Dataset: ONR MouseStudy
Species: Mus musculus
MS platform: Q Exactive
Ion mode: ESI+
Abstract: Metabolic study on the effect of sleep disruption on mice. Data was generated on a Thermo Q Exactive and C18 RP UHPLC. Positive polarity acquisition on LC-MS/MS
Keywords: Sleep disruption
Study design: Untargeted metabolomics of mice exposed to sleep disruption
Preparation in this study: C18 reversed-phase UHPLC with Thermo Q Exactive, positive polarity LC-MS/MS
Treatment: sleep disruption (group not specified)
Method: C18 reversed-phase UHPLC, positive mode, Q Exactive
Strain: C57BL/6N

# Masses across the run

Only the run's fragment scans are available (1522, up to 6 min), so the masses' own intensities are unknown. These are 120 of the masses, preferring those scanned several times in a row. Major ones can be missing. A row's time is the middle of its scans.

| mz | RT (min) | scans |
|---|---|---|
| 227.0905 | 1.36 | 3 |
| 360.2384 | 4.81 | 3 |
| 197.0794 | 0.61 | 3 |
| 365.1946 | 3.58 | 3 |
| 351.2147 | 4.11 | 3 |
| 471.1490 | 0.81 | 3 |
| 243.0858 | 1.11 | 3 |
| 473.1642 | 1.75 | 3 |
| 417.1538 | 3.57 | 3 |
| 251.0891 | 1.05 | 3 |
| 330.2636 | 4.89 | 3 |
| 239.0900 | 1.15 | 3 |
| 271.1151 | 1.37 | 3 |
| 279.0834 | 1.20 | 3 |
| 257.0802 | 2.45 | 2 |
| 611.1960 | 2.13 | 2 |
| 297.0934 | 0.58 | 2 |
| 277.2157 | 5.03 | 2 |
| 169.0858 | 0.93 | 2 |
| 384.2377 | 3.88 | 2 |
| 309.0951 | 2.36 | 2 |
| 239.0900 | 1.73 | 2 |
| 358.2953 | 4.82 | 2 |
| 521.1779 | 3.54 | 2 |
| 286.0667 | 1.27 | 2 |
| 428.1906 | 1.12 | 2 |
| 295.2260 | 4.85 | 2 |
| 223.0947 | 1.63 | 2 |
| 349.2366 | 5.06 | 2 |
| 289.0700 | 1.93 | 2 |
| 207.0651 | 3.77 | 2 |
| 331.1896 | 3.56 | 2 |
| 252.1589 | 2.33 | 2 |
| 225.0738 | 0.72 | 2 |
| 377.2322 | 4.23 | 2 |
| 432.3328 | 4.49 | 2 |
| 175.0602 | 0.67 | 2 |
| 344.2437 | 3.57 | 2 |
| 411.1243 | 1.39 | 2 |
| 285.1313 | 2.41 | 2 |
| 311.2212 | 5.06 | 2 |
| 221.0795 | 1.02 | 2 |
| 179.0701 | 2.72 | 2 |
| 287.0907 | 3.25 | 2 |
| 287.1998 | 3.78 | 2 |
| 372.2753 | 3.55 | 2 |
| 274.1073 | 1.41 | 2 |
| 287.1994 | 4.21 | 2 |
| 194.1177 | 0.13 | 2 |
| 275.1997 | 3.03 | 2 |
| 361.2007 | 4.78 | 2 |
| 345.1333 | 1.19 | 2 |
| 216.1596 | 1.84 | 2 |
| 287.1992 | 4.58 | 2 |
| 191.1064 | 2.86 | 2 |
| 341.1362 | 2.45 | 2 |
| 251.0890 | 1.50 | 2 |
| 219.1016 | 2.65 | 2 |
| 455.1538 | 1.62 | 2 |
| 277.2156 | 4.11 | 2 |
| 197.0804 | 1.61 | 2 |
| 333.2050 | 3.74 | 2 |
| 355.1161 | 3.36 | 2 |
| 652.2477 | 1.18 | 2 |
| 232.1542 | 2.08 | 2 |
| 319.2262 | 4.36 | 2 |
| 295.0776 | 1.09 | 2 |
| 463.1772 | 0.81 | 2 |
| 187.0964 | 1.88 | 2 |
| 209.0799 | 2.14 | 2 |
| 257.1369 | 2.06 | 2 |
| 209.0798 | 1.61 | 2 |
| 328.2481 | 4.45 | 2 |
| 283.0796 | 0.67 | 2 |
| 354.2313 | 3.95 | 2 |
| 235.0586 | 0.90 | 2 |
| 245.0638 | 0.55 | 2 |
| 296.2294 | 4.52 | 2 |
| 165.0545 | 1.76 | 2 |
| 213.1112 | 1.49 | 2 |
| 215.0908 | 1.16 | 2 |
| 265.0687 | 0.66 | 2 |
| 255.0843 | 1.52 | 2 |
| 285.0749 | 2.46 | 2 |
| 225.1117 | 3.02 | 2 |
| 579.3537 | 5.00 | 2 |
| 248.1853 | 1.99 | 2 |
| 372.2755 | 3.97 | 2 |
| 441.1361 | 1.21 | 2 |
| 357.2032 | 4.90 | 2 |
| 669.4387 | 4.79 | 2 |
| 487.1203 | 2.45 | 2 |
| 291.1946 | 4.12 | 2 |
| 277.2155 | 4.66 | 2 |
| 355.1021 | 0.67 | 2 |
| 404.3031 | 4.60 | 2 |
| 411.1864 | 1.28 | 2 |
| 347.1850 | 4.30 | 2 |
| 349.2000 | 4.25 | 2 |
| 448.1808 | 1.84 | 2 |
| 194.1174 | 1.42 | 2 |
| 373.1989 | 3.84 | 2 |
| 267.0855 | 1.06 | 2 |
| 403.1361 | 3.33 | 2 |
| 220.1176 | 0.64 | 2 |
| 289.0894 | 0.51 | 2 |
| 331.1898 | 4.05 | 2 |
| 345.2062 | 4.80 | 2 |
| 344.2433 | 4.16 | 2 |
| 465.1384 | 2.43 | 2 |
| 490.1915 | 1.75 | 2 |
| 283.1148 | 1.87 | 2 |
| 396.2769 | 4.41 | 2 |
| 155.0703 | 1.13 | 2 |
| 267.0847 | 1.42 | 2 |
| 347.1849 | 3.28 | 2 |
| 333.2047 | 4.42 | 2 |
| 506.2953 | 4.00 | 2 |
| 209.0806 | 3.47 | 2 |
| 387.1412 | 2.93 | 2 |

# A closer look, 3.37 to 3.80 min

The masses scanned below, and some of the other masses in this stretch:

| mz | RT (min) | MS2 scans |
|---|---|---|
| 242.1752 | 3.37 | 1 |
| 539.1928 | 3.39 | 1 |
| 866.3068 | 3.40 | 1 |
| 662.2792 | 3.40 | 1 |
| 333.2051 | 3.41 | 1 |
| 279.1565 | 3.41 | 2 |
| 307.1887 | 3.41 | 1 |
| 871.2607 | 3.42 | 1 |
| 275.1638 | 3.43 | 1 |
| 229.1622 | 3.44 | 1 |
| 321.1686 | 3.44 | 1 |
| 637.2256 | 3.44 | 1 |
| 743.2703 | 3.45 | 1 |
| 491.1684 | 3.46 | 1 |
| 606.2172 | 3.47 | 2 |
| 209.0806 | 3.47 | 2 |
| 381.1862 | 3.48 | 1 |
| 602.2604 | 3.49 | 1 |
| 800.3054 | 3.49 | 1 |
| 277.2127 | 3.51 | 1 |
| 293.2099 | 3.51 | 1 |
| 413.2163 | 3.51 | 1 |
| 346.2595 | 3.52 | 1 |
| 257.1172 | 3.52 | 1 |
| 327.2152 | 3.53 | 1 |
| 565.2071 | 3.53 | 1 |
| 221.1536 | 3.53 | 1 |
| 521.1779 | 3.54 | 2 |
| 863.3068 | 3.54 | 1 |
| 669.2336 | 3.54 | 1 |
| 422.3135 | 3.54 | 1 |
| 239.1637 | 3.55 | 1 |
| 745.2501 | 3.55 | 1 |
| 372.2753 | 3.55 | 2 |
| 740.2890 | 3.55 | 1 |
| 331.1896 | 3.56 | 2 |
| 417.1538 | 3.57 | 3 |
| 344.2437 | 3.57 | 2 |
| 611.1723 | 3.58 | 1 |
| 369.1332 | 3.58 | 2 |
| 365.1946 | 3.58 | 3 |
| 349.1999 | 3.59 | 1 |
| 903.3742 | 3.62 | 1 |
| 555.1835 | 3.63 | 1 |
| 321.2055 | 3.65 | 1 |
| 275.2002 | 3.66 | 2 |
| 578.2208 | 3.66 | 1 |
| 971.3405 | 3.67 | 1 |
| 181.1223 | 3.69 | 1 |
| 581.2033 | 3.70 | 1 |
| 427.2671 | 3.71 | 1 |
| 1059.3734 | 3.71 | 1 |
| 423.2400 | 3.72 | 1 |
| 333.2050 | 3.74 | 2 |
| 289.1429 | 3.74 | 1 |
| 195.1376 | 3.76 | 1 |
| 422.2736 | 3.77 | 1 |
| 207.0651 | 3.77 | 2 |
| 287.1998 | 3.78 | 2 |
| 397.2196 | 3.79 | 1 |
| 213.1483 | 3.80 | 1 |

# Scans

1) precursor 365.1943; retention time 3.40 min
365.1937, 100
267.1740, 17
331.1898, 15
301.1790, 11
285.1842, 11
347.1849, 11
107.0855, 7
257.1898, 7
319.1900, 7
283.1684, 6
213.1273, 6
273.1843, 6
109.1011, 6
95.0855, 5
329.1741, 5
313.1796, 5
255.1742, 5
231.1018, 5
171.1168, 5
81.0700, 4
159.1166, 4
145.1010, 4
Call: C20H29O6+; most likely C20H28O6 as [M+H]+. No structure assigned. This scan alone may not settle the call. Confidence 0.72.
Peaks: 365.1937 C20H29O6+ (precursor); 347.1849 C20H27O5+ (H2O lost); 329.1741 C20H25O4+ (2 H2O lost); 319.1900 C19H27O4+ (CH2O2 lost); 301.1790 C19H25O3+ (CH2O2 + H2O lost); 285.1842 C19H25O2+ (CH4O4 lost); 283.1684 C19H23O2+; 273.1843 C18H25O2+ (C2H4O4 lost); 267.1740 C19H23O+; 257.1898 C18H25O+; 255.1742 C18H23O+; 231.1018 C14H15O3+; 213.1273 C15H17O+; 171.1168 C13H15+; 159.1166 C12H15+; 145.1010 C11H13+; 109.1011 C8H13+; 107.0855 C8H11+; 95.0855 C7H11+; 81.0700 C6H9+

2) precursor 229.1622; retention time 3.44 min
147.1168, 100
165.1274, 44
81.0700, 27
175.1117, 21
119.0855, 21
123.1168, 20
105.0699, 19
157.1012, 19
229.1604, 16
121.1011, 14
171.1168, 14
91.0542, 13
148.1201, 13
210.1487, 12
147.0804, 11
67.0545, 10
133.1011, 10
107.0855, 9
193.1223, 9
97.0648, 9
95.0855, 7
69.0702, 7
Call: Formula candidates: C13H25OS+, score 0.62. Top candidate: [M+H]+ of C13H24OS. Assuming C13H25OS+: fragments: 165.1274 C11H17O+, 147.1168 C11H15+, 133.1011 C10H13+, 123.1168 C9H15+, 121.1011 C9H13+, 119.0855 C9H11+, 107.0855 C8H11+, 105.0699 C8H9+, 97.0648 C6H9O+, 95.0855 C7H11+, 91.0542 C7H7+, 81.0700 C6H9+, 69.0702 C5H9+, 67.0545 C5H7+.

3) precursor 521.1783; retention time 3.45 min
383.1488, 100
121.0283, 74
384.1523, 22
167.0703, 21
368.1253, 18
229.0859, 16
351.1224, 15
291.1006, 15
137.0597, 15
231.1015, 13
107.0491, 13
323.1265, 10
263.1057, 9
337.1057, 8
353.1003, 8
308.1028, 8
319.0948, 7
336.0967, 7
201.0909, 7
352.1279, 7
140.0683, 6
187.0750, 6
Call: C29H29O9+; most likely C29H28O9 as [M+H]+. No structure assigned. Confidence 0.71.
Peaks: 383.1488 C22H23O6+; 368.1253 C21H20O6+•; 353.1003 C20H17O6+; 351.1224 C21H19O5+; 337.1057 C20H17O5+; 323.1265 C20H19O4+; 319.0948 C20H15O4+; 291.1006 C19H15O3+; 263.1057 C18H15O2+; 231.1015 C14H15O3+; 229.0859 C14H13O3+; 201.0909 C13H13O2+; 187.0750 C12H11O2+; 167.0703 C9H11O3+; 137.0597 C8H9O2+; 121.0283 C7H5O2+; 107.0491 C7H7O+

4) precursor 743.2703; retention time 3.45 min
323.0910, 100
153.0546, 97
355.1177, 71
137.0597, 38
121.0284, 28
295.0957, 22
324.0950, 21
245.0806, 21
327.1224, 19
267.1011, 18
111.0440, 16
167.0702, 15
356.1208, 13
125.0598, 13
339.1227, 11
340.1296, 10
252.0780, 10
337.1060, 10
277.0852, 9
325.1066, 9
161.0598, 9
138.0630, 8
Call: Tentative composition C41H43O13+. This ion alone may not settle the call. Confidence 0.69.
Peaks: 355.1177 C20H19O6+; 340.1296 C20H20O5+•; 339.1227 C20H19O5+; 337.1060 C20H17O5+; 327.1224 C19H19O5+; 325.1066 C19H17O5+; 323.0910 C19H15O5+; 295.0957 C18H15O4+; 277.0852 C18H13O3+; 267.1011 C17H15O3+; 245.0806 C14H13O4+; 167.0702 C9H11O3+; 161.0598 C10H9O2+; 153.0546 C8H9O3+; 137.0597 C8H9O2+; 125.0598 C7H9O2+; 121.0284 C7H5O2+; 111.0440 C6H7O2+

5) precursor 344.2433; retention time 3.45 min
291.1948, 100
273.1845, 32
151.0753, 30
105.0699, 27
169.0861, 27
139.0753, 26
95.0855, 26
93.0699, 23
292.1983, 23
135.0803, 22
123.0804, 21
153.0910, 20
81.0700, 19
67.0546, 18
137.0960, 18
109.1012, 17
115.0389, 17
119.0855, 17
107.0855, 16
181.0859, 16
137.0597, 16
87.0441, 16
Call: Tentative composition C18H34NO5+. This ion alone may not settle the call. Confidence 0.50.
Peaks: 291.1948 C18H27O3+ (2 H2O + NH3 lost); 273.1845 C18H25O2+; 181.0859 C10H13O3+; 169.0861 C9H13O3+; 153.0910 C9H13O2+; 151.0753 C9H11O2+; 139.0753 C8H11O2+; 137.0960 C9H13O+; 137.0597 C8H9O2+; 135.0803 C9H11O+; 123.0804 C8H11O+; 119.0855 C9H11+; 115.0389 C5H7O3+; 109.1012 C8H13+; 107.0855 C8H11+; 105.0699 C8H9+; 95.0855 C7H11+; 93.0699 C7H9+; 87.0441 C4H7O2+; 81.0700 C6H9+; 67.0546 C5H7+

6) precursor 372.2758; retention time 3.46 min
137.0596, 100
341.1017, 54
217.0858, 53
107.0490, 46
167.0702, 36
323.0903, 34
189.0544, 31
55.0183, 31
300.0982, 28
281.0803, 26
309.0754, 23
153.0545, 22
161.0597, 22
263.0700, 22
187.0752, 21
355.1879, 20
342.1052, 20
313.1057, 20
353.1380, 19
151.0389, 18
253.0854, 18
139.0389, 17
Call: Tentative composition C20H38NO5+. This scan alone may not settle the call. Much of the strong signal is not assigned to this ion.

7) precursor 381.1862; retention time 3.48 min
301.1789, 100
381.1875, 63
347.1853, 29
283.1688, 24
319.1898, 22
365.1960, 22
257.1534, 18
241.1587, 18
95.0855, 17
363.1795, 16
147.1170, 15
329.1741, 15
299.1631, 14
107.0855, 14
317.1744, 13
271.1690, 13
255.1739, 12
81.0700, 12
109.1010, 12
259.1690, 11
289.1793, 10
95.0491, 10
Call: Low-mass fragments fit 147.1170 C11H15+, 109.1010 C8H13+, 107.0855 C8H11+, 95.0855 C7H11+, 81.0700 C6H9+.

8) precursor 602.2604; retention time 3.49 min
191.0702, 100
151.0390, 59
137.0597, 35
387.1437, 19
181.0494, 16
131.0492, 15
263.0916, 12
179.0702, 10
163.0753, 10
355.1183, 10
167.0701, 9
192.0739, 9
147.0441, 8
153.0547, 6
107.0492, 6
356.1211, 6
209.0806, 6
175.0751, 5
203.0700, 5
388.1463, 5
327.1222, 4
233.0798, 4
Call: [M+NH4]+ of C31H36O11; a weak lead is COc1ccc(C2OCC3C(c4cc(OC)c(OC(CO)C(O)c5ccc(O)c(OC)c5)c(OC)c4)OCC23)cc1O or something close to it. Confidence 0.51.
Peaks: 387.1437 C21H23O7+; 355.1183 C20H19O6+; 327.1222 C19H19O5+; 263.0916 C14H15O5+; 233.0798 C13H13O4+; 209.0806 C11H13O4+; 203.0700 C12H11O3+; 191.0702 C11H11O3+; 181.0494 C9H9O4+; 179.0702 C10H11O3+; 175.0751 C11H11O2+; 167.0701 C9H11O3+; 163.0753 C10H11O2+; 153.0547 C8H9O3+; 151.0390 C8H7O3+; 147.0441 C9H7O2+; 137.0597 C8H9O2+; 131.0492 C9H7O+; 107.0492 C7H7O+

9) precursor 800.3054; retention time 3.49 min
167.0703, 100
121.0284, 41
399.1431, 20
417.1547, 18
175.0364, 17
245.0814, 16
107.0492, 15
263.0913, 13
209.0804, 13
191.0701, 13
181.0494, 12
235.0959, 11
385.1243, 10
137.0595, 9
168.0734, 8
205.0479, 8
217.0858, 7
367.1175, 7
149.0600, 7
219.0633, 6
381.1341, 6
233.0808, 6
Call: C40H50NO16+; most likely C40H46O16 as [M+NH4]+. No structure assigned. Confidence 0.92.
Candidates for C40H46O16 [M+NH4]+, with the chance of each: G b S r S acetate, COc1cc(C(OC(C)=O)C(COC(C)=O)Oc2c(OC)cc(C3OCC4C(c5cc(OC)c(OC(C)=O)c(OC)c5)OCC34)cc2OC)ccc1OC(C)=O, p=15%; COc1cc(C2OCC3C(c4cc(OC)c(OC(COC(C)=O)C(OC(C)=O)c5cc(OC)c(OC(C)=O)c(OC)c5)c(OC)c4)OCC23)ccc1OC(C)=O (in silico), p=3%; other, p=82%
Peaks: 417.1547 C22H25O8+; 399.1431 C22H23O7+; 385.1243 C28H17O2+; 381.1341 C22H21O6+; 367.1175 C21H19O6+; 263.0913 C14H15O5+; 245.0814 C14H13O4+; 235.0959 C13H15O4+; 233.0808 C13H13O4+; 217.0858 C13H13O3+; 209.0804 C11H13O4+; 191.0701 C11H11O3+; 181.0494 C9H9O4+; 167.0703 C9H11O3+; 149.0600 C9H9O2+; 137.0595 C8H9O2+; 121.0284 C7H5O2+; 107.0492 C7H7O+

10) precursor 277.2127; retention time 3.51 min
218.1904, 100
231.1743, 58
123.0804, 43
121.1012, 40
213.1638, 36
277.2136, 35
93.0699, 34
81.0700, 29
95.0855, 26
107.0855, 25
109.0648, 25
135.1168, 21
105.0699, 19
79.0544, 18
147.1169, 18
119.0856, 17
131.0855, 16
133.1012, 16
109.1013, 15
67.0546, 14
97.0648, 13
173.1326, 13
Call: Low-mass fragments fit 109.1013 C8H13+, 95.0855 C7H11+, 81.0700 C6H9+, 67.0546 C5H7+.

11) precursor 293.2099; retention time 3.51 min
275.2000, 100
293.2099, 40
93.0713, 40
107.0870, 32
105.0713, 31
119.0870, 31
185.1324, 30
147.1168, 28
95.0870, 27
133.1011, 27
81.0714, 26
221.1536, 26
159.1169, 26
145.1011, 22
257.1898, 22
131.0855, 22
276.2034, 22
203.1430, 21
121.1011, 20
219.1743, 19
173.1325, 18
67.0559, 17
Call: Ion formula C18H29O3+; adduct and structure open. Confidence 1.00.
Peaks: 293.2099 C18H29O3+ (precursor); 275.2000 C18H27O2+ (H2O lost); 257.1898 C18H25O+ (2 H2O lost); 221.1536 C14H21O2+ (C4H8O lost); 219.1743 C15H23O+ (C3H6O2 lost); 203.1430 C14H19O+ (C4H10O2 lost); 173.1325 C13H17+; 159.1169 C12H15+; 147.1168 C11H15+; 145.1011 C11H13+; 133.1011 C10H13+; 131.0855 C10H11+; 121.1011 C9H13+

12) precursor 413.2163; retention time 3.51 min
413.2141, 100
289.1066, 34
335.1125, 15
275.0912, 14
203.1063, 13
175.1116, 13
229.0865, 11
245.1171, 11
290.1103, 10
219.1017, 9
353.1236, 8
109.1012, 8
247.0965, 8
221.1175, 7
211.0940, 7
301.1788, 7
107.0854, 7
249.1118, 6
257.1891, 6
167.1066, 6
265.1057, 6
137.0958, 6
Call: Low-mass fragments fit 109.1012 C8H13+, 107.0854 C8H11+.

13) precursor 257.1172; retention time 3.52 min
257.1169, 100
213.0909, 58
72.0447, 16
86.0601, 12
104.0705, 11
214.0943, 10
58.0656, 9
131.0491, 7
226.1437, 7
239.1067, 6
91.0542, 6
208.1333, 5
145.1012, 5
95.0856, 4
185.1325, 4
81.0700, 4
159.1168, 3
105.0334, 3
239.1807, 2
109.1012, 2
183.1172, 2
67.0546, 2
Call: C16H17O3+; most likely C16H16O3 as [M+H]+. No structure assigned. Confidence 0.75.
Peaks: 257.1169 C16H17O3+ (precursor); 239.1067 C16H15O2+ (H2O lost); 213.0909 C14H13O2+ (C2H4O lost); 185.1325 C14H17+ (C2O3 lost); 159.1168 C12H15+ (C4H2O3 lost); 145.1012 C11H13+; 131.0491 C9H7O+; 109.1012 C8H13+; 105.0334 C7H5O+; 95.0856 C7H11+; 91.0542 C7H7+; 81.0700 C6H9+

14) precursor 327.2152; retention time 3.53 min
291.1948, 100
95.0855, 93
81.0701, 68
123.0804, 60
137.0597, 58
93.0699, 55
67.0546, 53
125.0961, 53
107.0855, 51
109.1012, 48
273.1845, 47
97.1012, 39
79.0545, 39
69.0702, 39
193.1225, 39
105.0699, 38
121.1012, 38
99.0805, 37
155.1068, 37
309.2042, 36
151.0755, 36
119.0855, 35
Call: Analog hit: FA 18:3;O2 | [M+H-H2O]+ | delta +34.0055 | +H2O2. That gives C18H31O5+. The link is tentative.
Peaks: 309.2042 C18H29O4+ (H2O lost); 193.1225 C12H17O2+; 155.1068 C9H15O2+; 151.0755 C9H11O2+; 125.0961 C8H13O+; 123.0804 C8H11O+; 121.1012 C9H13+; 119.0855 C9H11+; 109.1012 C8H13+; 107.0855 C8H11+; 105.0699 C8H9+; 97.1012 C7H13+; 95.0855 C7H11+; 93.0699 C7H9+; 81.0701 C6H9+; 79.0545 C6H7+; 69.0702 C5H9+; 67.0546 C5H7+

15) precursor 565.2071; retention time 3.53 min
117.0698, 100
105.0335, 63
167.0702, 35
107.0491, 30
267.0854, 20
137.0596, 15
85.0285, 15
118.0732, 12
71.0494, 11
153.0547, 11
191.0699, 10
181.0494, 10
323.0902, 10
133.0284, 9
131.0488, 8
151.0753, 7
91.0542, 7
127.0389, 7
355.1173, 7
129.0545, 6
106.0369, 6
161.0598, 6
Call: Tentative composition C31H33O10+. This scan alone may not settle the call. Confidence 0.76.
Peaks: 355.1173 C20H19O6+; 323.0902 C19H15O5+; 267.0854 C13H15O6+; 191.0699 C11H11O3+; 181.0494 C9H9O4+; 167.0702 C9H11O3+; 161.0598 C10H9O2+; 153.0547 C8H9O3+; 151.0753 C9H11O2+; 137.0596 C8H9O2+; 133.0284 C8H5O2+; 131.0488 C9H7O+; 129.0545 C6H9O3+; 127.0389 C6H7O3+; 117.0698 C9H9+; 107.0491 C7H7O+; 105.0335 C7H5O+; 91.0542 C7H7+; 85.0285 C4H5O2+; 71.0494 C4H7O+

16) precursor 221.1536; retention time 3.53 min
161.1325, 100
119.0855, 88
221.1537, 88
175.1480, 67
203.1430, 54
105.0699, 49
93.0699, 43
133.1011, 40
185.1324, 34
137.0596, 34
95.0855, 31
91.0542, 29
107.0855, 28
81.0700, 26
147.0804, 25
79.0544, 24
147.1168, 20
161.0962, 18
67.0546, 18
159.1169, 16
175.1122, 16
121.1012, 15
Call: Ion formula C14H21O2+; adduct and structure open. Confidence 1.00.
Peaks: 221.1537 C14H21O2+ (precursor); 203.1430 C14H19O+ (H2O lost); 185.1324 C14H17+ (2 H2O lost); 175.1480 C13H19+ (CH2O2 lost); 175.1122 C12H15O+ (C2H6O lost); 161.1325 C12H17+ (C2H4O2 lost); 161.0962 C11H13O+ (C3H8O lost); 159.1169 C12H15+ (C2H6O2 lost); 147.1168 C11H15+ (C3H6O2 lost); 147.0804 C10H11O+ (C4H10O lost); 137.0596 C8H9O2+ (C6H12 lost); 133.1011 C10H13+ (C4H8O2 lost); 121.1012 C9H13+; 119.0855 C9H11+; 107.0855 C8H11+; 105.0699 C8H9+; 95.0855 C7H11+; 93.0699 C7H9+; 91.0542 C7H7+; 81.0700 C6H9+; 79.0544 C6H7+; 67.0546 C5H7+

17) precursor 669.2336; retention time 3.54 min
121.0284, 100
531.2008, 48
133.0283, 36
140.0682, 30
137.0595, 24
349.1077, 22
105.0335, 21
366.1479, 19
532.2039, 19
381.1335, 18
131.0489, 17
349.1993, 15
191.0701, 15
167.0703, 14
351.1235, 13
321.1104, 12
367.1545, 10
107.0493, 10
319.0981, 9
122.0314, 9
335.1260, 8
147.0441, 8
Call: Formula candidates: C26H41N2O18+, score 0.60. Assuming C26H41N2O18+: peaks explained: 531.2008 C19H35N2O15+, 381.1335 C10H25N2O13+, 367.1545 C22H23O5+, 366.1479 C25H20NO2+, 349.1993 C20H29O5+, 335.1260 C21H19O4+, 321.1104 C20H17O4+, 191.0701 C11H11O3+, 167.0703 C9H11O3+, 147.0441 C9H7O2+, 137.0595 C8H9O2+, 133.0283 C8H5O2+, 131.0489 C9H7O+, 121.0284 C7H5O2+, 107.0493 C7H7O+, 105.0335 C7H5O+.

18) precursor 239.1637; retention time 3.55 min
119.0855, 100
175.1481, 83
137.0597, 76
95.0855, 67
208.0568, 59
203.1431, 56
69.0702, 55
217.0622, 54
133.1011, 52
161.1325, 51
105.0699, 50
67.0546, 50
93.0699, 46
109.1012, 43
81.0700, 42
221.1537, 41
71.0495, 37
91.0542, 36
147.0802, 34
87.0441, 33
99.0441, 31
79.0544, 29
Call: Ion formula C14H23O3+; adduct and structure open. Confidence 1.00.
Peaks: 221.1537 C14H21O2+ (H2O lost); 203.1431 C14H19O+ (2 H2O lost); 175.1481 C13H19+ (CH2O2 + H2O lost); 161.1325 C12H17+ (C2H6O3 lost); 137.0597 C8H9O2+; 133.1011 C10H13+; 119.0855 C9H11+; 109.1012 C8H13+; 105.0699 C8H9+; 99.0441 C5H7O2+; 95.0855 C7H11+; 93.0699 C7H9+; 91.0542 C7H7+; 87.0441 C4H7O2+; 81.0700 C6H9+; 79.0544 C6H7+; 71.0495 C4H7O+; 69.0702 C5H9+; 67.0546 C5H7+

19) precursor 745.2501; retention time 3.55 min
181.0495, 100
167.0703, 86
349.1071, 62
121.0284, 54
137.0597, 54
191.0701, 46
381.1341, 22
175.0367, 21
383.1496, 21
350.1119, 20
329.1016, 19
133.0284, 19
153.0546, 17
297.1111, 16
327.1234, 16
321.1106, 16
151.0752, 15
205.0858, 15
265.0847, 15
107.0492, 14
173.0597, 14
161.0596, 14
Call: C38H42NaO14+; most likely C38H42O14 as [M+Na]+. No structure assigned. This ion alone may not settle the call. Confidence 0.85.
Peaks: 383.1496 C22H23O6+; 381.1341 C22H21O6+; 349.1071 C21H17O5+; 329.1016 C18H17O6+; 327.1234 C19H19O5+; 205.0858 C12H13O3+; 191.0701 C11H11O3+; 181.0495 C9H9O4+; 175.0367 C8H8NaO3+; 173.0597 C11H9O2+; 167.0703 C9H11O3+; 161.0596 C10H9O2+; 153.0546 C8H9O3+; 151.0752 C9H11O2+; 137.0597 C8H9O2+; 133.0284 C8H5O2+; 121.0284 C7H5O2+; 107.0492 C7H7O+

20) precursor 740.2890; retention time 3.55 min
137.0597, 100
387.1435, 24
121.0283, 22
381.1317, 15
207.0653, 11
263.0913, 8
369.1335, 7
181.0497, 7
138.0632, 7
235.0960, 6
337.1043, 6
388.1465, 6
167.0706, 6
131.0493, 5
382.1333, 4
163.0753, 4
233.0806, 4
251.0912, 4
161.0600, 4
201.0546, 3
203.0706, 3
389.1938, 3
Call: Elutes with scan 19, and the two masses fit one molecule, C38H42O14, as [M+Na]+ there and [M+NH4]+ here. So this ion is probably C38H46NO14+.
Peaks: 387.1435 C21H23O7+; 381.1317 C22H21O6+; 369.1335 C21H21O6+; 263.0913 C14H15O5+; 251.0912 C13H15O5+; 235.0960 C13H15O4+; 233.0806 C13H13O4+; 207.0653 C11H11O4+; 181.0497 C9H9O4+; 167.0706 C9H11O3+; 163.0753 C10H11O2+; 137.0597 C8H9O2+; 131.0493 C9H7O+; 121.0283 C7H5O2+

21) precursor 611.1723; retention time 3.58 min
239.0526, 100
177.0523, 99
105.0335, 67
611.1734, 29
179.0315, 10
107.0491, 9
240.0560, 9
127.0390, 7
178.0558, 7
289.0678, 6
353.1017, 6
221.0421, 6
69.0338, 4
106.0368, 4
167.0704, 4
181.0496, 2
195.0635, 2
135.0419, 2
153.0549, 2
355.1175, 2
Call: C29H32NaO13+; most likely C29H32O13 as [M+Na]+. No structure assigned. Confidence 0.96.
Peaks: 611.1734 C29H32NaO13+ (precursor); 353.1017 C20H17O6+; 289.0678 C13H14NaO6+; 239.0526 C9H12NaO6+; 221.0421 C9H10NaO5+; 179.0315 C7H8NaO4+; 177.0523 C8H10NaO3+; 127.0390 C6H7O3+; 107.0491 C7H7O+; 105.0335 C7H5O+; 69.0338 C4H5O+

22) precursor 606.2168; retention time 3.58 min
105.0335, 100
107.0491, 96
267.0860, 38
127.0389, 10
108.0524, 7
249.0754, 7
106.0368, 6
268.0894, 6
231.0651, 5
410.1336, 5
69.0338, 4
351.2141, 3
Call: C29H36NO13+; most likely C29H32O13 as [M+NH4]+. No structure assigned. Confidence 0.94.
Peaks: 267.0860 C13H15O6+; 249.0754 C13H13O5+; 231.0651 C13H11O4+; 127.0389 C6H7O3+; 107.0491 C7H7O+; 105.0335 C7H5O+; 69.0338 C4H5O+

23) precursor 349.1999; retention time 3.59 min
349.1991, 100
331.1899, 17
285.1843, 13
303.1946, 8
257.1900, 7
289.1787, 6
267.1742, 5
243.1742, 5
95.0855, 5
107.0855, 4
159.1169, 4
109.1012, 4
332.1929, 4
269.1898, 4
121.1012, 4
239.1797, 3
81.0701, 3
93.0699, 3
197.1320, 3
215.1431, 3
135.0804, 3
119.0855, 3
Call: Ion formula C20H29O5+; adduct and structure open. Confidence 1.00.
Peaks: 349.1991 C20H29O5+ (precursor); 331.1899 C20H27O4+ (H2O lost); 303.1946 C19H27O3+ (CH2O2 lost); 289.1787 C18H25O3+ (C2H4O2 lost); 285.1843 C19H25O2+ (CH2O2 + H2O lost); 269.1898 C19H25O+ (CH4O4 lost); 267.1742 C19H23O+; 257.1900 C18H25O+ (C2H4O4 lost); 243.1742 C17H23O+; 239.1797 C18H23+; 215.1431 C15H19O+; 197.1320 C15H17+; 159.1169 C12H15+; 135.0804 C9H11O+; 121.1012 C9H13+; 119.0855 C9H11+; 109.1012 C8H13+; 107.0855 C8H11+; 95.0855 C7H11+; 93.0699 C7H9+; 81.0701 C6H9+

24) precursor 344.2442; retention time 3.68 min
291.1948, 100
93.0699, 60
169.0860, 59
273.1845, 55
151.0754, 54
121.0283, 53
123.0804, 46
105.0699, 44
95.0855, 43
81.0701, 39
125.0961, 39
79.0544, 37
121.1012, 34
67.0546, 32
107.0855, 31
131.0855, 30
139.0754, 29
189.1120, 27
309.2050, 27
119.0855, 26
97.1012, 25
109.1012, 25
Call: Tentatively the lipid FA 18:3;O3 (C18H30O5, [M+NH4]+). Confidence 0.55.
Peaks: 309.2050 C18H29O4+ (H2O + NH3 lost); 291.1948 C18H27O3+ (2 H2O + NH3 lost); 273.1845 C18H25O2+; 189.1120 C9H17O4+; 169.0860 C9H13O3+; 151.0754 C9H11O2+; 139.0754 C8H11O2+; 131.0855 C10H11+; 125.0961 C8H13O+; 123.0804 C8H11O+; 121.1012 C9H13+; 121.0283 C7H5O2+; 119.0855 C9H11+; 109.1012 C8H13+; 107.0855 C8H11+; 105.0699 C8H9+; 97.1012 C7H13+; 95.0855 C7H11+; 93.0699 C7H9+; 81.0701 C6H9+; 79.0544 C6H7+; 67.0546 C5H7+

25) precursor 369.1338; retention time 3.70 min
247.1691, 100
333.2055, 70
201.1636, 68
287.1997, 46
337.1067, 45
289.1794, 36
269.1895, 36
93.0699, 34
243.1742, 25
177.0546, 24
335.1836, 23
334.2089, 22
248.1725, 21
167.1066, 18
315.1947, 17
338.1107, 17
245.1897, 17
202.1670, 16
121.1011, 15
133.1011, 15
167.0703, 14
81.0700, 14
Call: Tentative composition C21H21O6+. This scan alone may not settle the call. Much of the strong signal is not assigned to this ion.

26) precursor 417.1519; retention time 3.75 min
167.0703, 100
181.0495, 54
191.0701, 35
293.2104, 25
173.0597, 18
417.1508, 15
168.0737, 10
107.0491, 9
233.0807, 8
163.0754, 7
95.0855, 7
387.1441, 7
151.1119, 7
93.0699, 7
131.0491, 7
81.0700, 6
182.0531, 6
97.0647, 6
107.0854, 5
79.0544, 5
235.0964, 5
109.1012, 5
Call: Tentative composition C22H25O8+. Possibly formed in the source. Confidence 0.72.
Peaks: 417.1508 C22H25O8+ (precursor); 387.1441 C21H23O7+ (CH2O lost); 235.0964 C13H15O4+; 233.0807 C13H13O4+; 191.0701 C11H11O3+; 181.0495 C9H9O4+; 173.0597 C11H9O2+; 167.0703 C9H11O3+; 163.0754 C10H11O2+; 151.1119 C10H15O+; 131.0491 C9H7O+; 109.1012 C8H13+; 107.0854 C8H11+; 107.0491 C7H7O+; 97.0647 C6H9O+; 95.0855 C7H11+; 93.0699 C7H9+; 81.0700 C6H9+; 79.0544 C6H7+

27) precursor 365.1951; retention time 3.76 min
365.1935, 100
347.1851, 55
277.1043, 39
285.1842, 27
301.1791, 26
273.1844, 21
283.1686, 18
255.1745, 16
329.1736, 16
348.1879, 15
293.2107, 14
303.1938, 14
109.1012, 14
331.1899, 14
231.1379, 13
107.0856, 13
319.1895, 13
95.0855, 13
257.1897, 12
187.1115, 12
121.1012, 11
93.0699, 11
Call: C20H29O6+; most likely C20H28O6 as [M+H]+. No structure assigned. Confidence 0.84.
Peaks: 365.1935 C20H29O6+ (precursor); 347.1851 C20H27O5+ (H2O lost); 329.1736 C20H25O4+ (2 H2O lost); 319.1895 C19H27O4+ (CH2O2 lost); 303.1938 C19H27O3+ (CH2O3 lost); 301.1791 C19H25O3+ (CH2O2 + H2O lost); 293.2107 C18H29O3+ (C2O3 lost); 285.1842 C19H25O2+ (CH4O4 lost); 283.1686 C19H23O2+; 273.1844 C18H25O2+ (C2H4O4 lost); 257.1897 C18H25O+; 255.1745 C18H23O+; 231.1379 C15H19O2+; 187.1115 C13H15O+; 121.1012 C9H13+; 109.1012 C8H13+; 107.0856 C8H11+; 95.0855 C7H11+; 93.0699 C7H9+

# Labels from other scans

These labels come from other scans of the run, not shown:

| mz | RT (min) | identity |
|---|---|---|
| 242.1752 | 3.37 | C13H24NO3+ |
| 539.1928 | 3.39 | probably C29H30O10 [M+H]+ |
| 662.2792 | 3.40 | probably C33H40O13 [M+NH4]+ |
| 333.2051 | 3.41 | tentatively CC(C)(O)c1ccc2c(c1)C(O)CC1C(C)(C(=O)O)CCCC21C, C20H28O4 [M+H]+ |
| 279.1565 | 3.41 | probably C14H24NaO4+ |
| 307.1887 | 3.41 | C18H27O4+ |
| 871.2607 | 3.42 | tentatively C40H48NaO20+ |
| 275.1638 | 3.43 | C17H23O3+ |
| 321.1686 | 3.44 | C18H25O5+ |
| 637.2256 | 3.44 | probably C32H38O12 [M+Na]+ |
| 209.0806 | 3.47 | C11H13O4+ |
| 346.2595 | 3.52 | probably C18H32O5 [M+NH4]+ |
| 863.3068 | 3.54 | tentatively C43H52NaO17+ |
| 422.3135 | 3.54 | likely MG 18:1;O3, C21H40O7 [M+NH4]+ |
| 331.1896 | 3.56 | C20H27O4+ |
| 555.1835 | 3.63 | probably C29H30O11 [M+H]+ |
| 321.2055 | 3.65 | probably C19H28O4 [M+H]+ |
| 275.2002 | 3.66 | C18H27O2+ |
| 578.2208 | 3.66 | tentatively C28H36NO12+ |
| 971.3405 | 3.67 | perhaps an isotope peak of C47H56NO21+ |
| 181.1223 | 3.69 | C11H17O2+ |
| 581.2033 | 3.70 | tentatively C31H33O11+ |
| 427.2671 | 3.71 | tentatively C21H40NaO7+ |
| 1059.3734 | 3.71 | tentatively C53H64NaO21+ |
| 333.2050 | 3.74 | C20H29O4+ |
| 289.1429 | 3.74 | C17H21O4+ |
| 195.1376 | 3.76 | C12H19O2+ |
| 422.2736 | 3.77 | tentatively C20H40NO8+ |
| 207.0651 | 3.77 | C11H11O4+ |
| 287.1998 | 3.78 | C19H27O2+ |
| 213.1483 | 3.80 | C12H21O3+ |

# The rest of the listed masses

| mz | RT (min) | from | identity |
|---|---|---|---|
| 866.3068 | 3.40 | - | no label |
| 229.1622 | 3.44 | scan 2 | no label |
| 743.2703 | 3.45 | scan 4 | tentatively C41H43O13+ |
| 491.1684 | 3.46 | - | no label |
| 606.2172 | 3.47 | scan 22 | probably C29H32O13 [M+NH4]+ |
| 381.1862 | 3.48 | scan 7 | no label |
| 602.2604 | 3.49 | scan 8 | tentatively COc1ccc(C2OCC3C(c4cc(OC)c(OC(CO)C(O)c5ccc(O)c(OC)c5)c(OC)c4)OCC23)cc1O or an isomer, C31H36O11 [M+NH4]+ |
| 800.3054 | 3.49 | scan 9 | probably C40H46O16 [M+NH4]+ |
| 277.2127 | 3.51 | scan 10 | no label |
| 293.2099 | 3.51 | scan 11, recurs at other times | C18H29O3+ (perhaps background, or a peak's tail) |
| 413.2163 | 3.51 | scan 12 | no label |
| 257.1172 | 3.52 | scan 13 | probably C16H16O3 [M+H]+ |
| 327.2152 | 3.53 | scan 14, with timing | probably [M+H]+ of the molecule that gives 344.2437 (tentatively FA 18:3;O3) |
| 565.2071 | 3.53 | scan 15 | tentatively C31H33O10+ |
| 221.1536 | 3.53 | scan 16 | C14H21O2+ |
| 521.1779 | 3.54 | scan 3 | probably C29H28O9 [M+H]+ |
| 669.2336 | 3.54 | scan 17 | no label |
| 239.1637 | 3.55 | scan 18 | C14H23O3+ |
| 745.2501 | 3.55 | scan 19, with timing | probably [M+Na]+ of the molecule that gives 740.2890 (C38H42O14) |
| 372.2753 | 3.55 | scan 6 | tentatively C20H38NO5+ (the spectrum may be mixed) |
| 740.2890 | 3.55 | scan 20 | probably C38H42O14 [M+NH4]+ |
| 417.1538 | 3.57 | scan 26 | tentatively C22H25O8+ |
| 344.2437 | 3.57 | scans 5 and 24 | tentatively FA 18:3;O3, C18H30O5 [M+NH4]+ |
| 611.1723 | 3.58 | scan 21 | probably C29H32O13 [M+Na]+ |
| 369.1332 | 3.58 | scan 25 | tentatively C21H21O6+ (the spectrum may be mixed) |
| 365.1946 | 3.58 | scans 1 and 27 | probably C20H28O6 [M+H]+ |
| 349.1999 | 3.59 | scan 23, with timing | C20H29O5+, though it may just be [M+Na]+ of the molecule that gives 344.2437 (tentatively FA 18:3;O3) |
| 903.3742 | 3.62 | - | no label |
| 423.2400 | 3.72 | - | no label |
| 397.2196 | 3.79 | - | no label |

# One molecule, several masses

- At 3.55 min, 2 masses probably come from one molecule, C38H42O14: 740.2890 [M+NH4]+ and 745.2501 [M+Na]+.
- At 3.57 min, 2 masses probably come from one molecule, tentatively FA 18:3;O3 (C18H30O5): 344.2437 [M+NH4]+ and 327.2152 [M+H]+.